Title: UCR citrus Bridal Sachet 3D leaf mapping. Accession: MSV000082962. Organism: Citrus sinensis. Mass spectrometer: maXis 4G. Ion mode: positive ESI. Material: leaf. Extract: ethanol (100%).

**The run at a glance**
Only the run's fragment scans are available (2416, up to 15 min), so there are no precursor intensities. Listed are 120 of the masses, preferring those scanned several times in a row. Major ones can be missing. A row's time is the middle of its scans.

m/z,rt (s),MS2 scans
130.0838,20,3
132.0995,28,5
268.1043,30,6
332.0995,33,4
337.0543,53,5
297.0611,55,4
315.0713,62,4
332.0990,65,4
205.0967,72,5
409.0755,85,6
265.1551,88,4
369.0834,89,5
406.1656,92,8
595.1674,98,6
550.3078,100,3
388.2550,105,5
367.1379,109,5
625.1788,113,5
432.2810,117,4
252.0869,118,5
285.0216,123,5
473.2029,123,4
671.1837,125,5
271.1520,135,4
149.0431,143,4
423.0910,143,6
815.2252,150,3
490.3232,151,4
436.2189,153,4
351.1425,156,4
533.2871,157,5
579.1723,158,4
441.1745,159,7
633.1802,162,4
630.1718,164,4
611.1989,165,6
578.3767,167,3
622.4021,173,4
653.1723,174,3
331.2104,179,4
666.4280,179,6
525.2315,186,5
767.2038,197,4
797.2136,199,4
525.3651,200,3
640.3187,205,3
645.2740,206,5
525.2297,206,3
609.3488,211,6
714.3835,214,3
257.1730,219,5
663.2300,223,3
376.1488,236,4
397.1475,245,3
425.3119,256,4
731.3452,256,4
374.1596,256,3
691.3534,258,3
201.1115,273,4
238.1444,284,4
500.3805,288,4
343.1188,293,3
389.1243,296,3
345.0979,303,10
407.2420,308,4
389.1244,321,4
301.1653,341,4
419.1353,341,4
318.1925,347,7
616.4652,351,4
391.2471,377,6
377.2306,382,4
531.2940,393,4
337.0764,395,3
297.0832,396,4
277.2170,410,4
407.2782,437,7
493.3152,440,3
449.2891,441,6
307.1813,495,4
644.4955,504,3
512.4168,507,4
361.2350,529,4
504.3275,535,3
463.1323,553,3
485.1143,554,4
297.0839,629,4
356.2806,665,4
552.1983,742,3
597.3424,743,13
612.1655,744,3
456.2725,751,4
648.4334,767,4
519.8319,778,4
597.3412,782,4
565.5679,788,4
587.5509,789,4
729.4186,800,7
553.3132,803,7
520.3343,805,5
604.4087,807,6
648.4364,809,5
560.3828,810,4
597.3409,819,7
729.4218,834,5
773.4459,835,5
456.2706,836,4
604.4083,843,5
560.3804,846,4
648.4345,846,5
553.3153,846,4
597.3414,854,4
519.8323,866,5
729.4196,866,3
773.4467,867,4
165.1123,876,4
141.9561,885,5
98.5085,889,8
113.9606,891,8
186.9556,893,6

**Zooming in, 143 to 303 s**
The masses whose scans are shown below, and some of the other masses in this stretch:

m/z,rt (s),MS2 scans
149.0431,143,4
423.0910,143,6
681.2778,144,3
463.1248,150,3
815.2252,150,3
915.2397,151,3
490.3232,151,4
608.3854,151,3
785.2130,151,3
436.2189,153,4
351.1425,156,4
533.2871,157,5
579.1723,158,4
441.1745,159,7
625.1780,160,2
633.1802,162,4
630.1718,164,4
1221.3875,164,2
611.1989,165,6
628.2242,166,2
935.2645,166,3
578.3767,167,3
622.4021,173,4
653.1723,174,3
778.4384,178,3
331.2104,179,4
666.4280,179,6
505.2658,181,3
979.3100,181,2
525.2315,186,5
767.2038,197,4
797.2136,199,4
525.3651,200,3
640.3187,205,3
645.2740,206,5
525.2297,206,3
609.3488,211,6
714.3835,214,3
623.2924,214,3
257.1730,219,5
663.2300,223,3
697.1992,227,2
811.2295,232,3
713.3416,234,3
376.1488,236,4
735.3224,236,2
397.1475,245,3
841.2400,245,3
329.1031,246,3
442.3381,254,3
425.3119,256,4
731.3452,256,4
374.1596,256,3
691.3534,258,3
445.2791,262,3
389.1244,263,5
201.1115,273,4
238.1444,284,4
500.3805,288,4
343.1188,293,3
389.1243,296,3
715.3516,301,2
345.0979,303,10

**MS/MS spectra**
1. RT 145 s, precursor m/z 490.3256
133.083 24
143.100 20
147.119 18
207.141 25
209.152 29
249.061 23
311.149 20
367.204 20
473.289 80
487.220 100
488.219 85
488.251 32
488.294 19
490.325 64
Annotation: Tentative composition C21H48NO11+. This scan alone may not settle the call. Some main peaks are unassigned, so the spectrum may be mixed.

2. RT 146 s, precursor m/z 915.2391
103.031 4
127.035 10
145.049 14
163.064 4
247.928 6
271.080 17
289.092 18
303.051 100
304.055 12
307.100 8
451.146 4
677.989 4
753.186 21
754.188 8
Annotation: Tentative composition C39H47O25+. (p = 0.72).
Assigned peaks: 145.049 C6H9O4+; 271.080 C12H15O7+; 289.092 C12H17O8+; 303.051 C15H11O7+; 307.100 C12H19O9+; 753.186 C33H37O20+

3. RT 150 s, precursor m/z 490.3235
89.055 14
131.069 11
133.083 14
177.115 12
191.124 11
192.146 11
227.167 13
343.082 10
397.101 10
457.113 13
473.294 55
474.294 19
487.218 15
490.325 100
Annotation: The ion is C21H48NO11+. This scan alone may not settle the call.

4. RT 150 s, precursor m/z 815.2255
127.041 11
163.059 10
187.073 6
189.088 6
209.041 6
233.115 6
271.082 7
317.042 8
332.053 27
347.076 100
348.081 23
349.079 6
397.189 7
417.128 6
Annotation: Tentative composition C35H43O22+. (p = 0.75).
Assigned peaks: 163.059 C6H11O5+; 233.115 C14H17O3+; 271.082 C12H15O7+; 347.076 C17H15O8+

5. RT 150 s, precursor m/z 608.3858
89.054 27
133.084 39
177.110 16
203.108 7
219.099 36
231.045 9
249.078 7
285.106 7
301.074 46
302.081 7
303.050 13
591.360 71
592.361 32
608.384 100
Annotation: HO-PEG13-OH, OCCOCCOCCOCCOCCOCCOCCOCCOCCOCCOCCOCCOCCO; C26H54O14, [M+NH4]+. No standard was run. This scan alone may not settle the call. (p = 0.93).
Structure candidates for C26H54O14 [M+NH4]+, most likely first: 0.93 HO-PEG13-OH, OCCOCCOCCOCCOCCOCCOCCOCCOCCOCCOCCOCCOCCO; 0.07 none of these
Assigned peaks: 133.084 C6H13O3+ from *CCOCCOCCO; 177.110 C8H17O4+ from *CCOCCOCCOCCO; 301.074 C9H17O11+; 591.360 C26H55O14+ (loss of NH3); 608.384 C26H58NO14+ (precursor)

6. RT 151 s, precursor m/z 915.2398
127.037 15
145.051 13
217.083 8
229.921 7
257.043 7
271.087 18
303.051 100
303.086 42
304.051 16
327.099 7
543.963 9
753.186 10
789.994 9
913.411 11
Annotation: C39H47O25+; most likely C39H50O27 as [M+H-2H2O]+. No structure assigned. (p = 0.75).
Assigned peaks: 127.037 C6H7O3+; 257.043 C14H9O5+; 303.051 C15H11O7+; 303.086 C16H15O6+; 327.099 C22H15O3+; 753.186 C33H37O20+

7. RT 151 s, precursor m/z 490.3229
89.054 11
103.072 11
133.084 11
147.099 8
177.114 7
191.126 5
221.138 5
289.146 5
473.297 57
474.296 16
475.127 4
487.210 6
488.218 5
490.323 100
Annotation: Tentatively COCCOCCOCCOCCOCCOCCOCCOCCOCCOCCO (C21H44O11, [M+NH4]+). This scan alone may not settle the call. (p = 0.66).
Structure candidates for C21H44O11 [M+NH4]+, most likely first: 0.66 COCCOCCOCCOCCOCCOCCOCCOCCOCCOCCO; 0.34 none of these
Assigned peaks: 133.084 C6H13O3+; 191.126 C9H19O4+; 221.138 C10H21O5+; 473.297 C21H45O11+ (loss of NH3); 490.323 C21H48NO11+ (precursor)

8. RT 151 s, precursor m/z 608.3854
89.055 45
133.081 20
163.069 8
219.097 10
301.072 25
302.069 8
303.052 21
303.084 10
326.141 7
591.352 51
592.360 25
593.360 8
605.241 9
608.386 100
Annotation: Tentatively HO-PEG13-OH, OCCOCCOCCOCCOCCOCCOCCOCCOCCOCCOCCOCCOCCO (C26H54O14, [M+NH4]+).

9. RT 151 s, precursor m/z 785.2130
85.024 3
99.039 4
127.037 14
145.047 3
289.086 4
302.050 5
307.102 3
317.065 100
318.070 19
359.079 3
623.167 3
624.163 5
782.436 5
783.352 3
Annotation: C34H41O21+; most likely C34H40O21 as [M+H]+. No structure assigned. (p = 0.93).
Assigned peaks: 127.037 C6H7O3+; 317.065 C16H13O7+

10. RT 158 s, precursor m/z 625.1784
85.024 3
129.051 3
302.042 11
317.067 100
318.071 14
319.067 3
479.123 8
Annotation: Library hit: isorhamnetin-3-O-rutinoside; C28H32O16; [M+H]+; COc1cc(-c2oc3cc(O)cc(O)c3c(=O)c2OC2OC(COC3OC(C)C(O)C(O)C3O)C(O)C(O)C2O)ccc1O. The isomer Isorhamnetin 3-O-neohesperidoside (COc1cc(-c2oc3cc(O)cc(O)c3c(=O)c2OC2OC(CO)C(O)C(O)C2OC2OC(C)C(O)C(O)C2O)ccc1O) fits about as well. Class: Phenylpropanoids and polyketides / Flavonoids.
Assigned peaks: 317.067 C16H13O7+

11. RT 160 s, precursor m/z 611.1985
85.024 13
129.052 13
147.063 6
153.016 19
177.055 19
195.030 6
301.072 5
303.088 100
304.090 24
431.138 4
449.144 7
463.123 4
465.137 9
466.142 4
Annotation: The ion is C28H35O15+. (p = 1.00). Class: Flavonoids.
Assigned peaks: 147.063 C6H11O4+; 177.055 C10H9O3+; 301.072 C16H13O6+; 303.088 C16H15O6+; 431.138 C15H27O14+; 449.144 C22H25O10+; 465.137 C22H25O11+

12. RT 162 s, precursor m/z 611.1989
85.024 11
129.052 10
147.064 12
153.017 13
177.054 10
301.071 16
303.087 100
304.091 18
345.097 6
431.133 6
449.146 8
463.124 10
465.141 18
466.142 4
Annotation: Level 3: C28H34O15 | [M+H]+ | Hesperidin or isomer | COc1ccc(C2CC(=O)c3c(O)cc(OC4OC(COC5OC(C)C(O)C(O)C5O)C(O)C(O)C4O)cc3O2)cc1O Could also be 7-[(2-O-alpha-L-Rhamnopyranosyl-beta-D-glucopyranosyl)oxy]-4',5-dihydroxy-3'-methoxyflavanone (COc1cc(C2CC(=O)c3c(O)cc(OC4OC(CO)C(O)C(O)C4OC4OC(C)C(O)C(O)C4O)cc3O2)ccc1O).
Assigned peaks: 147.064 C6H11O4+; 153.017 C7H5O4+; 177.054 C10H9O3+; 303.087 C16H15O6+; 345.097 C18H17O7+; 431.133 C22H23O9+; 465.141 C22H25O11+

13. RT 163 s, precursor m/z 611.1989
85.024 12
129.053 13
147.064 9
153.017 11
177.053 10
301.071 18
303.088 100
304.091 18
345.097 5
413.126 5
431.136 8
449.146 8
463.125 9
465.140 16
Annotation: Formula C28H34O15, ion [M+H]+. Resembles Hesperidin (COc1ccc(C2CC(=O)c3c(O)cc(OC4OC(COC5OC(C)C(O)C(O)C5O)C(O)C(O)C4O)cc3O2)cc1O) but not peak for peak; possibly an isomer. Could also be Neohesperidin (COc1ccc(C2CC(=O)c3c(O)cc(OC4OC(CO)C(O)C(O)C4OC4OC(C)C(O)C(O)C4O)cc3O2)cc1O). (Phenylpropanoids and polyketides > Flavonoids).
Assigned peaks: 129.053 C6H9O3+; 147.064 C6H11O4+; 153.017 C7H5O4+; 177.053 C10H9O3+; 303.088 C16H15O6+; 345.097 C18H17O7+; 413.126 C15H25O13+; 465.140 C22H25O11+

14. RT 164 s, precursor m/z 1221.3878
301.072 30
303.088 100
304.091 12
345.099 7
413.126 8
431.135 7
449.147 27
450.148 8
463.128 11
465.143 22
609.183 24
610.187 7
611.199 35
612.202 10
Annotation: Comes out with scan 12, and the two masses fit one molecule, C28H34O15, as [M+H]+ there and [2M+H]+ here. So this ion is probably C56H69O30+.
Assigned peaks: 303.088 C16H15O6+; 413.126 C15H25O13+; 449.147 C15H29O15+

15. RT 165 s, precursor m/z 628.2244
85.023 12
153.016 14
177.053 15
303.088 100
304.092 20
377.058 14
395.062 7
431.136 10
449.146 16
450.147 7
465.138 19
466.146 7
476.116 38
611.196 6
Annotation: Comes out with scan 12, and together they fit one molecule, C28H34O15, as [M+H]+ there and [M+NH4]+ here. The ion is then C28H38NO15+.
Assigned peaks: 153.016 C7H5O4+; 177.053 C10H9O3+; 395.062 C17H15O11+; 465.138 C22H25O11+; 466.146 C25H24NO8+; 611.196 C28H35O15+ (loss of NH3)

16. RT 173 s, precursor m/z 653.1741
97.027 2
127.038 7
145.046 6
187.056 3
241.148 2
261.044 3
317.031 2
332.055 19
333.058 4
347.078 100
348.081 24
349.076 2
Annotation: The ion is C29H33O17+. (p = 1.00).
Assigned peaks: 127.038 C6H7O3+

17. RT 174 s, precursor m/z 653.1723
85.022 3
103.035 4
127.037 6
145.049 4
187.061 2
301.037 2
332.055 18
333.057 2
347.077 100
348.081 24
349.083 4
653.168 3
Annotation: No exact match. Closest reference: Spinacetin 3-gentiobioside, COc1cc(-c2oc3cc(O)c(OC)c(O)c3c(=O)c2OC2OC(COC3OC(CO)C(O)C(O)C3O)C(O)C(O)C2O)ccc1O ([M+H]+ 671.1818), shifted by -18.0106 (-H2O). That gives C29H33O17+. Treat the relationship as a lead only.
Assigned peaks: 127.037 C6H7O3+; 145.049 C6H9O4+; 347.077 C17H15O8+; 653.168 C29H33O17+ (precursor)

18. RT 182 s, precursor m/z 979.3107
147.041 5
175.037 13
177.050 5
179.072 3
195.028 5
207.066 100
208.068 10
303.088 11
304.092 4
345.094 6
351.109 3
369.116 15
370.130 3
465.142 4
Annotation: The ion is C45H55O24+. (p = 0.99).
Assigned peaks: 175.037 C10H7O3+; 195.028 C9H7O5+; 207.066 C11H11O4+; 303.088 C16H15O6+; 345.094 C18H17O7+; 369.116 C17H21O9+

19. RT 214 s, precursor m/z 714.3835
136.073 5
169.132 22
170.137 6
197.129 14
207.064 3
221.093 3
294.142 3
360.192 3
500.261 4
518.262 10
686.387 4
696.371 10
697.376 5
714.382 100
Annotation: C35H52N7O9+; most likely C35H51N7O9 as [M+H]+. No structure assigned. (p = 0.96). Class: Carboxylic acids and derivatives.
Structure candidates for C35H51N7O9 [M+H]+, most likely first: 0.21 CC(C)C1NC(=O)C2CCCN2C(=O)C(C(C)C)NC(=O)C2CCCN2C(=O)C(C(C)O)NC(=O)CNC(=O)C(Cc2ccc(O)cc2)NC1=O (in silico); 0.79 none of these
Assigned peaks: 197.129 C10H17N2O2+; 221.093 C11H13N2O3+; 686.387 C34H52N7O8+ (loss of CO); 696.371 C35H50N7O8+ (loss of H2O); 714.382 C35H52N7O9+ (precursor)

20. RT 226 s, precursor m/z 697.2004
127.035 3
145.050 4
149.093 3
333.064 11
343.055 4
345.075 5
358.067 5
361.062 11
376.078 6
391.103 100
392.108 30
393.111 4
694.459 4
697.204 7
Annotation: C31H37O18+; most likely C31H36O18 as [M+H]+. No structure assigned. (p = 0.93).
Structure candidates for C31H36O18 [M+H]+, most likely first: 0.26 COc1cc(-c2oc3c(OC)c(O)c(OC)c(OC)c3c(=O)c2OC2OC(COC(=O)CC(C)(O)CC(=O)O)C(O)C(O)C2O)ccc1O; 0.74 none of these
Assigned peaks: 333.064 C9H17O13+; 345.075 C21H13O5+; 391.103 C19H19O9+

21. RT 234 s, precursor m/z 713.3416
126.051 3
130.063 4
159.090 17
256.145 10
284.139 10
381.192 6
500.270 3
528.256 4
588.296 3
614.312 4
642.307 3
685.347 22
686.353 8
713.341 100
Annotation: C37H45N8O7+; most likely C37H44N8O7 as [M+H]+. No structure assigned. (p = 0.96). Class: Carboxylic acids and derivatives.
Structure candidates for C37H44N8O7 [M+H]+, most likely first: 0.21 CC1NC(=O)CNC(=O)CNC(=O)C(Cc2ccccc2)NC(=O)C(Cc2c[nH]c3ccccc23)NC(=O)C2CCCN2C(=O)C2CCCN2C1=O (in silico); 0.79 none of these
Assigned peaks: 159.090 C10H11N2+; 284.139 C16H18N3O2+; 614.312 C33H40N7O5+ (loss of C4H5NO2); 642.307 C34H40N7O6+ (loss of C3H5NO); 685.347 C36H45N8O6+ (loss of CO); 713.341 C37H45N8O7+ (precursor)

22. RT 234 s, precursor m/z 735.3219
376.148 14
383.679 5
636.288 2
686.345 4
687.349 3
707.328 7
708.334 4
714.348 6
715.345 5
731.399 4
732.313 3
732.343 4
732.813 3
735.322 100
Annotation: Comes out with scan 21, and together they fit one molecule, C37H44N8O7, as [M+H]+ there and [M+Na]+ here. Tentatively Citrusin II, CC1NC(=O)C2CCCN2C(=O)CNC(=O)CNC(=O)C(Cc2c[nH]c3ccccc23)NC(=O)C(Cc2ccccc2)NC(=O)C2CCCN2C1=O or a related isomer (C37H44N8O7, [M+Na]+). This scan alone may not settle the call. (p = 0.51).
Assigned peaks: 707.328 C36H44N8NaO6+ (loss of CO)

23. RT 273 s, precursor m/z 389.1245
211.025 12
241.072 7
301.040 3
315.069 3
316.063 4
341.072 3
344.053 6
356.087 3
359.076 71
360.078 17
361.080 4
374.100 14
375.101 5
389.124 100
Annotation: C20H21O8+; most likely C20H20O8 as [M+H]+. No structure assigned. (p = 0.96). Class: Flavonoids.
Assigned peaks: 211.025 C9H7O6+; 241.072 C11H13O6+; 359.076 C18H15O8+ (loss of C2H6); 389.124 C20H21O8+ (precursor)

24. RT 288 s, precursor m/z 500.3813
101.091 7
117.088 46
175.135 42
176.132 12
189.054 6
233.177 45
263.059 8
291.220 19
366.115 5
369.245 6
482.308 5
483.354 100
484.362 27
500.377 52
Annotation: The ion is C24H54NO9+. (p = 0.98). Class: Organooxygen compounds.
Assigned peaks: 369.245 C17H37O8+; 483.354 C24H51O9+ (loss of NH3); 500.377 C24H54NO9+ (precursor)

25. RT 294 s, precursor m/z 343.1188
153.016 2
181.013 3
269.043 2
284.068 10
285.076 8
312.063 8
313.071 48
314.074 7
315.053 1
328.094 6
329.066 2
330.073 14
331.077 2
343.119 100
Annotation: Tentative: 6-Demethoxytangeretin (C19H18O6, [M+H]+), c12oc(-c3ccc(OC)cc3)cc(=O)c1c(OC)cc(OC)c2OC, or a close isomer. Belongs to Phenylpropanoids and polyketides / Flavonoids.
Assigned peaks: 153.016 C7H5O4+; 181.013 C8H5O5+; 285.076 C16H13O5+ (loss of C3H6O); 313.071 C17H13O6+ (loss of C2H6); 343.119 C19H19O6+ (precursor)

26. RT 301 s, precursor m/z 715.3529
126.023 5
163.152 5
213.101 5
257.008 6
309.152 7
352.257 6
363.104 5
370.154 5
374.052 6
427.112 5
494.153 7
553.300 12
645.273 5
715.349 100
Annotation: Formula only (level 4): C38H44F2N8O4, [M+H]+.
Assigned peaks: 645.273 C33H35F2N8O4+ (loss of C5H10); 715.349 C38H45F2N8O4+ (precursor)

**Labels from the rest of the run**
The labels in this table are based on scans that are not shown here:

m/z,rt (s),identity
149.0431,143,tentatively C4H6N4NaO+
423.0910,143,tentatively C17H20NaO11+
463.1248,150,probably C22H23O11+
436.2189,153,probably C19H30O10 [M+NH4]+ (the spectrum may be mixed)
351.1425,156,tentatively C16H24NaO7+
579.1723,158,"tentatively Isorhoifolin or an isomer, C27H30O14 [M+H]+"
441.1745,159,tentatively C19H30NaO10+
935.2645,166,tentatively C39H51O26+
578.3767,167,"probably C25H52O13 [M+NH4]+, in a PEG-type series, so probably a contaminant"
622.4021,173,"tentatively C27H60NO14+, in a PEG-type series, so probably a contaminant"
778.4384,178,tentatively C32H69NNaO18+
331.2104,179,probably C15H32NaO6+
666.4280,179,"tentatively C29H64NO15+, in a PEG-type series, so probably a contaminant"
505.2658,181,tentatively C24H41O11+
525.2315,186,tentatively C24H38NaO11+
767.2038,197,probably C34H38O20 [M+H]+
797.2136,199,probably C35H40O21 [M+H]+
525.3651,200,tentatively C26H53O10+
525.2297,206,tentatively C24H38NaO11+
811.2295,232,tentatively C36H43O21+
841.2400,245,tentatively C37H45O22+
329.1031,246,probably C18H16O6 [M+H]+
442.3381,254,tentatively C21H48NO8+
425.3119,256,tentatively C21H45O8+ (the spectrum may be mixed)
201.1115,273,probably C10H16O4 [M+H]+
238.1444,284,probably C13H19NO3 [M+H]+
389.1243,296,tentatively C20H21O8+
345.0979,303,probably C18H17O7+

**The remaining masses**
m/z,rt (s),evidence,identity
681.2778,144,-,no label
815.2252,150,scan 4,tentatively C35H43O22+
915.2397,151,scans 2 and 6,probably C39H50O27 [M+H-2H2O]+
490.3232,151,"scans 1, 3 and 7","tentatively COCCOCCOCCOCCOCCOCCOCCOCCOCCOCCO, C21H44O11 [M+NH4]+, usually a lab contaminant"
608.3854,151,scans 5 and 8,"likely HO-PEG13-OH, C26H54O14 [M+NH4]+, usually a lab contaminant"
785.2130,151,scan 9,probably C34H40O21 [M+H]+
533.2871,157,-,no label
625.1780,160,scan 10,"putatively isorhamnetin-3-O-rutinoside or an isomer, C28H32O16 [M+H]+"
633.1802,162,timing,probably [M+Na]+ of the molecule that gives 611.1989 (tentatively Hesperidin or an isomer)
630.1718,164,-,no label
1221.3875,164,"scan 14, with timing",probably [2M+H]+ of the molecule that gives 611.1989 (tentatively Hesperidin or an isomer)
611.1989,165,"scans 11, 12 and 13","tentatively Hesperidin or an isomer, C28H34O15 [M+H]+"
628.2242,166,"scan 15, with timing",probably [M+NH4]+ of the molecule that gives 611.1989 (tentatively Hesperidin or an isomer)
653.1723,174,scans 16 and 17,C29H33O17+
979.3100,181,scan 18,C45H55O24+
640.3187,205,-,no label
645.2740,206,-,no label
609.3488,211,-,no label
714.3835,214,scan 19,probably C35H51N7O9 [M+H]+
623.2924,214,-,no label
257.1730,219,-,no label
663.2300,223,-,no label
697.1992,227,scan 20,probably C31H36O18 [M+H]+
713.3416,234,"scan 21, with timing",probably [M+H]+ of the molecule that gives 735.3224 (tentatively Citrusin II or an isomer)
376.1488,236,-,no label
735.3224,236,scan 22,"tentatively Citrusin II or an isomer, C37H44N8O7 [M+Na]+"
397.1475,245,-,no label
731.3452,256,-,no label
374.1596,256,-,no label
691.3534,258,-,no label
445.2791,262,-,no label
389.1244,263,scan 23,probably C20H20O8 [M+H]+
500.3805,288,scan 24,C24H54NO9+
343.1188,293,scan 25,"tentatively 6-Demethoxytangeretin or an isomer, C19H18O6 [M+H]+"
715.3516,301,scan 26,probably C38H44F2N8O4 [M+H]+

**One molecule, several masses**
- At 165 s, 4 masses probably come from one molecule, tentatively Hesperidin or an isomer (C28H34O15): 611.1989 [M+H]+, 633.1802 [M+Na]+, 628.2242 [M+NH4]+ and 1221.3875 [2M+H]+.
- At 236 s, 2 masses probably come from one molecule, tentatively Citrusin II or an isomer (C37H44N8O7): 735.3224 [M+Na]+ and 713.3416 [M+H]+.